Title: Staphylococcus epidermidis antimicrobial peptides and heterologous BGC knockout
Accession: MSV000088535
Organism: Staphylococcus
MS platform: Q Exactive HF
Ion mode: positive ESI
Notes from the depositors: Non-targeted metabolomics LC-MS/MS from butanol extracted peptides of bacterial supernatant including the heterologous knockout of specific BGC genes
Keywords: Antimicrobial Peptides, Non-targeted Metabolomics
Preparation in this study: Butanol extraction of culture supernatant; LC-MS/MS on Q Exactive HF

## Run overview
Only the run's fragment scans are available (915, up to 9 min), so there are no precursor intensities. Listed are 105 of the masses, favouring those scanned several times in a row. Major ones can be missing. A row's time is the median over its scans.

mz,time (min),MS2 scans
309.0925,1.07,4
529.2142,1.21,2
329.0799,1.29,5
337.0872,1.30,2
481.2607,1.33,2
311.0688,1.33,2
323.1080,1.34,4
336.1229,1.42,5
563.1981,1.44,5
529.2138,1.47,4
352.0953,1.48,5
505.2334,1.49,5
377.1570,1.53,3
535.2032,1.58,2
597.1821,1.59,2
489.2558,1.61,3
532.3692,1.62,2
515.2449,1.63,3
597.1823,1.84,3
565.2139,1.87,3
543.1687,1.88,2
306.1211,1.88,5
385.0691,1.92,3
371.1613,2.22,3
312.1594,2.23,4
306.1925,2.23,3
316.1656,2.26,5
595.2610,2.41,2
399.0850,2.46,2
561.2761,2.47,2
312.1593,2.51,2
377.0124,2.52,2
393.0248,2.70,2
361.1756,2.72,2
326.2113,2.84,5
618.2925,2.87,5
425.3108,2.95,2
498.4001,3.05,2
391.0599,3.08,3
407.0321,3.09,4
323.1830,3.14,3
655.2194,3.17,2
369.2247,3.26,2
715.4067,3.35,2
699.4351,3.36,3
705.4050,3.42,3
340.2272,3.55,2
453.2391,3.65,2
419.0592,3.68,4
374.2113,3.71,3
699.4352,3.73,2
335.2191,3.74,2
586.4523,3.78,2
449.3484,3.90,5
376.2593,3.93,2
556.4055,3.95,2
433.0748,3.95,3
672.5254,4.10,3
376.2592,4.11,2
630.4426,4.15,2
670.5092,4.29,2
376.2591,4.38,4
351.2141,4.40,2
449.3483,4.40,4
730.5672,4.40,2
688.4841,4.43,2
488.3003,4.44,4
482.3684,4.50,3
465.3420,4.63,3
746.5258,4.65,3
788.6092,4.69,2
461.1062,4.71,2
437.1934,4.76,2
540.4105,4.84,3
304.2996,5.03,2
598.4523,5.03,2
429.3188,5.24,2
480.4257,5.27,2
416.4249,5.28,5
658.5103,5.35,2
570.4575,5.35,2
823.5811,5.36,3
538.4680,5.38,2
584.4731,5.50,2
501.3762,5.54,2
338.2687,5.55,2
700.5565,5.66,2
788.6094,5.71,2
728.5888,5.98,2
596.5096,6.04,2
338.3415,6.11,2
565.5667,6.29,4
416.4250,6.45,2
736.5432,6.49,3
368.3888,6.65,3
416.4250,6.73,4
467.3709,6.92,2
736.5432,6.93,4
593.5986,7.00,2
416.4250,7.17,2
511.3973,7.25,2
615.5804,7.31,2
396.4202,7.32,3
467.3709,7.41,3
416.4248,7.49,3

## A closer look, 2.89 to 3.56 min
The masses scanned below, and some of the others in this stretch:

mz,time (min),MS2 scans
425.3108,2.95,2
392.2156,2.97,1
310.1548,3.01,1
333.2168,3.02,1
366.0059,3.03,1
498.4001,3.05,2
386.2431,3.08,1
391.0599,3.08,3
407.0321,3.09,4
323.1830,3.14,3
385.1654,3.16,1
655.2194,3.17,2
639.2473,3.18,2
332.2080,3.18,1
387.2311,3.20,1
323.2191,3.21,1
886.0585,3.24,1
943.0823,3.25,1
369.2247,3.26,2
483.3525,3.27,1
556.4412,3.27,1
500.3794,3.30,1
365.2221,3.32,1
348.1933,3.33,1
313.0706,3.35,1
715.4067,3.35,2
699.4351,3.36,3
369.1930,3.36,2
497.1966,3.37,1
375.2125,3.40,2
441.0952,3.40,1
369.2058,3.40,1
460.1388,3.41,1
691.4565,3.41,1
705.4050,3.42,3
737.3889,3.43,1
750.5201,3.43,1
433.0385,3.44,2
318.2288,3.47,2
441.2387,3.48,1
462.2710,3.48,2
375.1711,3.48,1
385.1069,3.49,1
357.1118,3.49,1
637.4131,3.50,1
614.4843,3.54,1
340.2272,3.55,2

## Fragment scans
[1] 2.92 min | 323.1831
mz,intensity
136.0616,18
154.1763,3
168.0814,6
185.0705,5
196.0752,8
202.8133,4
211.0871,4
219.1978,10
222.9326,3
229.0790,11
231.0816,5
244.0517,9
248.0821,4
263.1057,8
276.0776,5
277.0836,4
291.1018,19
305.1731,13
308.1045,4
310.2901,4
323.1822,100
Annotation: Mass differences fit H2O to 305.1731. Fragments with one fitting formula: 168.0814 C12H10N+, 136.0616 C5H6N5+. Possible markers: 136.0616 (protonated adenine).

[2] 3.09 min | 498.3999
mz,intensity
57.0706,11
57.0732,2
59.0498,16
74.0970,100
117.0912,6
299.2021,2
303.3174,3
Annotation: Fragments with one fitting formula: 117.0912 C6H13O2+, 74.0970 C4H12N+.

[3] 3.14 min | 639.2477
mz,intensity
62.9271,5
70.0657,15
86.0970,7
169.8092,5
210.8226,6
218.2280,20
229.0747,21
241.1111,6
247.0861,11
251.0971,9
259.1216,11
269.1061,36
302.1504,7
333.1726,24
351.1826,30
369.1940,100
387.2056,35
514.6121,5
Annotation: Fragments with one fitting formula: 86.0970 C5H12N+, 70.0657 C4H8N+. Possible markers: 70.0657 (proline immonium).

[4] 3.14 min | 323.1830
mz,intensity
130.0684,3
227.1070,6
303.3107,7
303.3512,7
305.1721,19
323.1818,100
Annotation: Tentative composition C16H28NaO5+. A better scan would help confirm this.

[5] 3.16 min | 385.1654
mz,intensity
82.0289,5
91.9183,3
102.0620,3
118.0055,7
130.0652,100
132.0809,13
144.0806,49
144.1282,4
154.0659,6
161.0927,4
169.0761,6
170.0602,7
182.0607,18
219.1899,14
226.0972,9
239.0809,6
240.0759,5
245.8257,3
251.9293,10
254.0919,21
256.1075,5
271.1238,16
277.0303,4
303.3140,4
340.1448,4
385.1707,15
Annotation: Tentatively O=C1NC(Cc2c[nH]c3ccccc23)C(=O)N2Cc3[nH]c4ccccc4c3CC12 or a related isomer (C23H20N4O2, [M+H]+). Likely class: Indoles and derivatives.
Assigned peaks:
- 82.0289 C4H4NO+
- 130.0652 C9H8N+
- 132.0809 C9H10N+
- 144.0806 C10H10N+
- 154.0659 C11H8N+
- 169.0761 C11H9N2+
- 170.0602 C11H8NO+
- 182.0607 C12H8NO+
- 226.0972 C13H12N3O+ (loss of C10H9NO)
- 271.1238 C19H15N2+ (loss of C4H6N2O2)
- 340.1448 C22H18N3O+ (loss of CH3NO)
- 385.1707 C23H21N4O2+ (precursor)
Candidates for C23H20N4O2 [M+H]+, with the chance of each:
- O=C1NC(Cc2c[nH]c3ccccc23)C(=O)N2Cc3[nH]c4ccccc4c3CC12 0.43
- O=C1NC(Cc2cc3ccccc3[nH]2)C(=O)N2Cc3[nH]c4ccccc4c3CC12 0.10
- other 0.47

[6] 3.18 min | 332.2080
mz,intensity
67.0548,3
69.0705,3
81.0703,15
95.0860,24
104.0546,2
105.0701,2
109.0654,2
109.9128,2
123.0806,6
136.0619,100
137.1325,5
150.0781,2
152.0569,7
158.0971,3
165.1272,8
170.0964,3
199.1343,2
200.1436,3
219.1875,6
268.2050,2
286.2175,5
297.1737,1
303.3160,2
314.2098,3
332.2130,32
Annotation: Candidate ion formulas, none certain: C17H26N5O2+ 0.29. Fragments with one fitting formula: 136.0619 C5H6N5+, 123.0806 C8H11O+, 95.0860 C7H11+, 81.0703 C6H9+. Possible markers: 136.0619 (protonated adenine).

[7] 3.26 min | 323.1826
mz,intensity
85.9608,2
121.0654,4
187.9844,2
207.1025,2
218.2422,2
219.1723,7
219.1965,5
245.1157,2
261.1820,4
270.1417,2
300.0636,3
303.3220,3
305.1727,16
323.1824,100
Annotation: Tentative composition C16H28NaO5+.
Assigned peaks:
- 121.0654 C8H9O+
- 219.1723 C13H24NaO+ (loss of C3H4O4)
- 219.1965 C12H27O3+ (loss of C4HNaO2)
- 305.1727 C16H26NaO4+ (loss of H2O)
- 323.1824 C16H28NaO5+ (precursor)

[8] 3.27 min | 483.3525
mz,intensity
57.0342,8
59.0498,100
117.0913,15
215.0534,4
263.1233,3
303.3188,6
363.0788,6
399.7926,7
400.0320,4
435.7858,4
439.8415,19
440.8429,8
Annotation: Tentatively PPG (8), CC(O)COC(C)COC(C)COC(C)COC(C)COC(C)COC(C)COC(C)CO or a related isomer (C24H50O9, [M+H]+). Another ion of the same compound would help confirm this.
Assigned peaks:
- 57.0342 C3H5O+
- 59.0498 C3H7O+
- 117.0913 C6H13O2+

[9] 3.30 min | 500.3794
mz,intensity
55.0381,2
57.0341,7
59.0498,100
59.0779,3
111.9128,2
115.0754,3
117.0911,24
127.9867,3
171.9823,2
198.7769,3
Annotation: Comes out with scan 8, and together they fit one molecule, C24H50O9, as [M+H]+ there and [M+NH4]+ here. Likely PPG (8), CC(O)COC(C)COC(C)COC(C)COC(C)COC(C)COC(C)COC(C)CO (C24H50O9, [M+NH4]+). Likely class: Organooxygen compounds.
Assigned peaks:
- 57.0341 C3H5O+
- 59.0498 C3H7O+
- 117.0911 C6H13O2+
Candidates for C24H50O9 [M+NH4]+, with the chance of each:
- PPG (8), CC(O)COC(C)COC(C)COC(C)COC(C)COC(C)COC(C)COC(C)CO 0.71
- CC(O)COC(C)COC(C)COC(C)COCC(C)OCC(C)OCC(C)OCC(C)O 0.06
- other 0.23

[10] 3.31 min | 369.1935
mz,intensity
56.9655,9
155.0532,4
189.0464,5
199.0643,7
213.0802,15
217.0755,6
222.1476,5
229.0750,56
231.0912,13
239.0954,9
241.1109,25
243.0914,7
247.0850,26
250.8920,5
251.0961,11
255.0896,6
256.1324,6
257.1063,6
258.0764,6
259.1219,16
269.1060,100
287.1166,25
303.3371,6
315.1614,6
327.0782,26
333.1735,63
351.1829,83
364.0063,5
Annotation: Mass differences fit H2O to 351.1829, 2 H2O to 333.1735.

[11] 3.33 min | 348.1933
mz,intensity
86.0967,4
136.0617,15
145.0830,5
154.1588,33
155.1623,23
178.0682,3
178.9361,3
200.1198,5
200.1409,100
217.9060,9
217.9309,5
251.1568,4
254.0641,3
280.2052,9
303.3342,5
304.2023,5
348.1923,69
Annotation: Tentative composition C21H27NNaO2+.
Assigned peaks:
- 154.1588 C10H20N+ (loss of C11H7NaO2)
- 200.1409 C12H19NNa+ (loss of C9H8O2)
- 348.1923 C21H27NNaO2+ (precursor)
Candidates for C21H27NO2 [M+Na]+, with the chance of each:
- 2-[2-(4-tert-butylphenyl)ethylamino]-3-phenylpropanoic acid, CC(C)(C)c1ccc(CCNC(Cc2ccccc2)C(=O)O)cc1 0.15
- CC(C)c1ccc(CCCNC(Cc2ccccc2)C(=O)O)cc1 (in silico) 0.05
- other 0.80

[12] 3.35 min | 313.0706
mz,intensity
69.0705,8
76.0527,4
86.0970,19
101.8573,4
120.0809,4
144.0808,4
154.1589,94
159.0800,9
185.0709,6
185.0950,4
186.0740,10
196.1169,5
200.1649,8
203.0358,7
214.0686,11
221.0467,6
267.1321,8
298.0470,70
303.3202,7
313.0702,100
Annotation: Fragments with one fitting formula: 86.0970 C5H12N+, 69.0705 C5H9+. Possible markers: 86.0970 (leucine or isoleucine immonium).

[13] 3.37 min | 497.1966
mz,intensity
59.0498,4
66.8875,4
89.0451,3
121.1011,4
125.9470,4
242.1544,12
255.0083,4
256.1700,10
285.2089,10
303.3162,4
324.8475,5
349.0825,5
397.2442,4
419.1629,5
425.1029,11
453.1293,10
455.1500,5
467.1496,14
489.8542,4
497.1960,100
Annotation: Mass differences fit C3H6 to 455.1500. Fragments with one fitting formula: 121.1011 C9H13+.

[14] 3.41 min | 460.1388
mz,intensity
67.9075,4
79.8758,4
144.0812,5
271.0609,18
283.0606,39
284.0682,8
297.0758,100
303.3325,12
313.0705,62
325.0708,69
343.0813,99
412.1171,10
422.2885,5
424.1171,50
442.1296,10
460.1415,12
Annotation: Candidate ion formulas, none certain: C18H26N3O9S+ 0.53. If right, neutral C18H25N3O9S, [M+H]+. Under C18H26N3O9S+: peaks explained: 442.1296 C18H24N3O8S+, 424.1171 C18H22N3O7S+, 412.1171 C17H22N3O7S+, 343.0813 C10H19N2O9S+, 325.0708 C10H17N2O8S+, 144.0812 C10H10N+. Mass differences fit H2O to 442.1296.

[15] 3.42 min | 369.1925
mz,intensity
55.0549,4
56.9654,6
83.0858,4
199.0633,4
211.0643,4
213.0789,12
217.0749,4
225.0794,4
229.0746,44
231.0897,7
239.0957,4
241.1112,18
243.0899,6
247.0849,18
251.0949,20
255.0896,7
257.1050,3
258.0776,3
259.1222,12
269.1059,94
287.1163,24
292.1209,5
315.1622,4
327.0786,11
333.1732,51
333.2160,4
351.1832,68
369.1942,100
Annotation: Mass differences fit H2O to 351.1832, 2 H2O to 333.1732.

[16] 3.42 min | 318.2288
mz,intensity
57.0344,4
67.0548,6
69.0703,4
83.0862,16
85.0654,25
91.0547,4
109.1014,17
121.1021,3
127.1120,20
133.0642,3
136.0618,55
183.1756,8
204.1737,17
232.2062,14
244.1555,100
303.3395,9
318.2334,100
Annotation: Candidate ion formulas, none certain: C17H28N5O+ 0.73. If right, neutral C17H27N5O, [M+H]+. Under C17H28N5O+: peaks explained: 244.1555 C13H18N5+, 183.1756 C12H23O+, 136.0618 C5H6N5+, 127.1120 C8H15O+, 109.1014 C8H13+, 91.0547 C7H7+, 85.0654 C5H9O+, 83.0862 C6H11+, 69.0703 C5H9+, 67.0548 C5H7+, 57.0344 C3H5O+.

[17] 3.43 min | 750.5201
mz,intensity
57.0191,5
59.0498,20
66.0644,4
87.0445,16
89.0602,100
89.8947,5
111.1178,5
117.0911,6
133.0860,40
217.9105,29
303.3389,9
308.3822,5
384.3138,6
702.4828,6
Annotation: Fragments with one fitting formula: 133.0860 C6H13O3+, 117.0911 C6H13O2+, 89.0602 C4H9O2+, 87.0445 C4H7O2+. Possible markers: 133.0860 (polyethylene glycol unit), 89.0602 (polyethylene glycol unit).

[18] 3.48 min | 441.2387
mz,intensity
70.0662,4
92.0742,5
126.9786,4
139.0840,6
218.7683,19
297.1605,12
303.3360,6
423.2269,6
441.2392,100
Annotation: Tentative composition C25H33N2O5+.

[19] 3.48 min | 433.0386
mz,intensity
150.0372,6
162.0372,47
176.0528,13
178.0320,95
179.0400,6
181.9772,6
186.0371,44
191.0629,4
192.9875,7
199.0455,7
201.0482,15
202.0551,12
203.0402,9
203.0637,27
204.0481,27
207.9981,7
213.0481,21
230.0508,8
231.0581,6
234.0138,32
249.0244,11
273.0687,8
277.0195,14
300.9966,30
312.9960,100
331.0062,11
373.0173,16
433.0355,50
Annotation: Candidate ion formulas, none certain: C17H19Cl2N2O5S+ 0.41. Mass differences fit C2H4O2 to 373.0173, C5H8O4 to 300.9966.

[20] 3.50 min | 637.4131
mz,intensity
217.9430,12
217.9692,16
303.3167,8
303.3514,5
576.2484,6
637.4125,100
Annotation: Tentative composition C30H62NaO12+. Another ion of the same compound would help confirm this.

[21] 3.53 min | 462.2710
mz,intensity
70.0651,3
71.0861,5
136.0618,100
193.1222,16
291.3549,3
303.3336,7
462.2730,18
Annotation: Candidate ion formulas, none certain: C23H36N5O5+ 0.17. Fragments with one fitting formula: 136.0618 C5H6N5+. Possible markers: 136.0618 (protonated adenine).

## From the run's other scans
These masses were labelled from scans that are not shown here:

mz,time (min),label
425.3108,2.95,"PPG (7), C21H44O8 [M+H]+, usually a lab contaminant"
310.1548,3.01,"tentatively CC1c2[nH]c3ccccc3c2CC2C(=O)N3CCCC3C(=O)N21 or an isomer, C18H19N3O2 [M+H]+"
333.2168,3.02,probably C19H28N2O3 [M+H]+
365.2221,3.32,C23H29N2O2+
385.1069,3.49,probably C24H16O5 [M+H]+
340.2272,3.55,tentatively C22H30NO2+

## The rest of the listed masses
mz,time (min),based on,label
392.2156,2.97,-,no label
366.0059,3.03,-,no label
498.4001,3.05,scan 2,no label
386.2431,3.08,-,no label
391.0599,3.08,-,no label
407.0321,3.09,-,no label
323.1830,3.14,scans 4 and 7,tentatively C16H28NaO5+
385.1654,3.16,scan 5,"tentatively O=C1NC(Cc2c[nH]c3ccccc23)C(=O)N2Cc3[nH]c4ccccc4c3CC12 or an isomer, C23H20N4O2 [M+H]+"
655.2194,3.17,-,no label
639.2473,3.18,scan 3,no label
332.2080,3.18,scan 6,no label
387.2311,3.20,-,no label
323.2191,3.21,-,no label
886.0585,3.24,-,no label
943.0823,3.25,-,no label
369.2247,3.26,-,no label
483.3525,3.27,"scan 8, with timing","probably [M+H]+ of the molecule that gives 500.3794 (likely PPG (8)), usually a lab contaminant"
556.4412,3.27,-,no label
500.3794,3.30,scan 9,"likely PPG (8), C24H50O9 [M+NH4]+, usually a lab contaminant"
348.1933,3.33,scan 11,tentatively C21H27NNaO2+
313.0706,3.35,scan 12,no label
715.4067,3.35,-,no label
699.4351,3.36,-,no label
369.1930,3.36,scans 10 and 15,no label
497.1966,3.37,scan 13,no label
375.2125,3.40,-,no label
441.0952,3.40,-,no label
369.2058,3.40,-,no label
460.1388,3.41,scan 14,no label
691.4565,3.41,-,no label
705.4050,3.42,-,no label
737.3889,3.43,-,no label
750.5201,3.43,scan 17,no label
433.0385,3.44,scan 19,no label
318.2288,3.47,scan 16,no label
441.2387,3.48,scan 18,tentatively C25H33N2O5+
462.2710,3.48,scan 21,no label
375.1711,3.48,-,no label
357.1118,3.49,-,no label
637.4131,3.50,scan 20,tentatively C30H62NaO12+
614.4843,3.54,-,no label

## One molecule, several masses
- At 3.30 min, 2 masses probably come from one molecule, likely PPG (8) (C24H50O9), usually a lab contaminant: 500.3794 [M+NH4]+ and 483.3525 [M+H]+.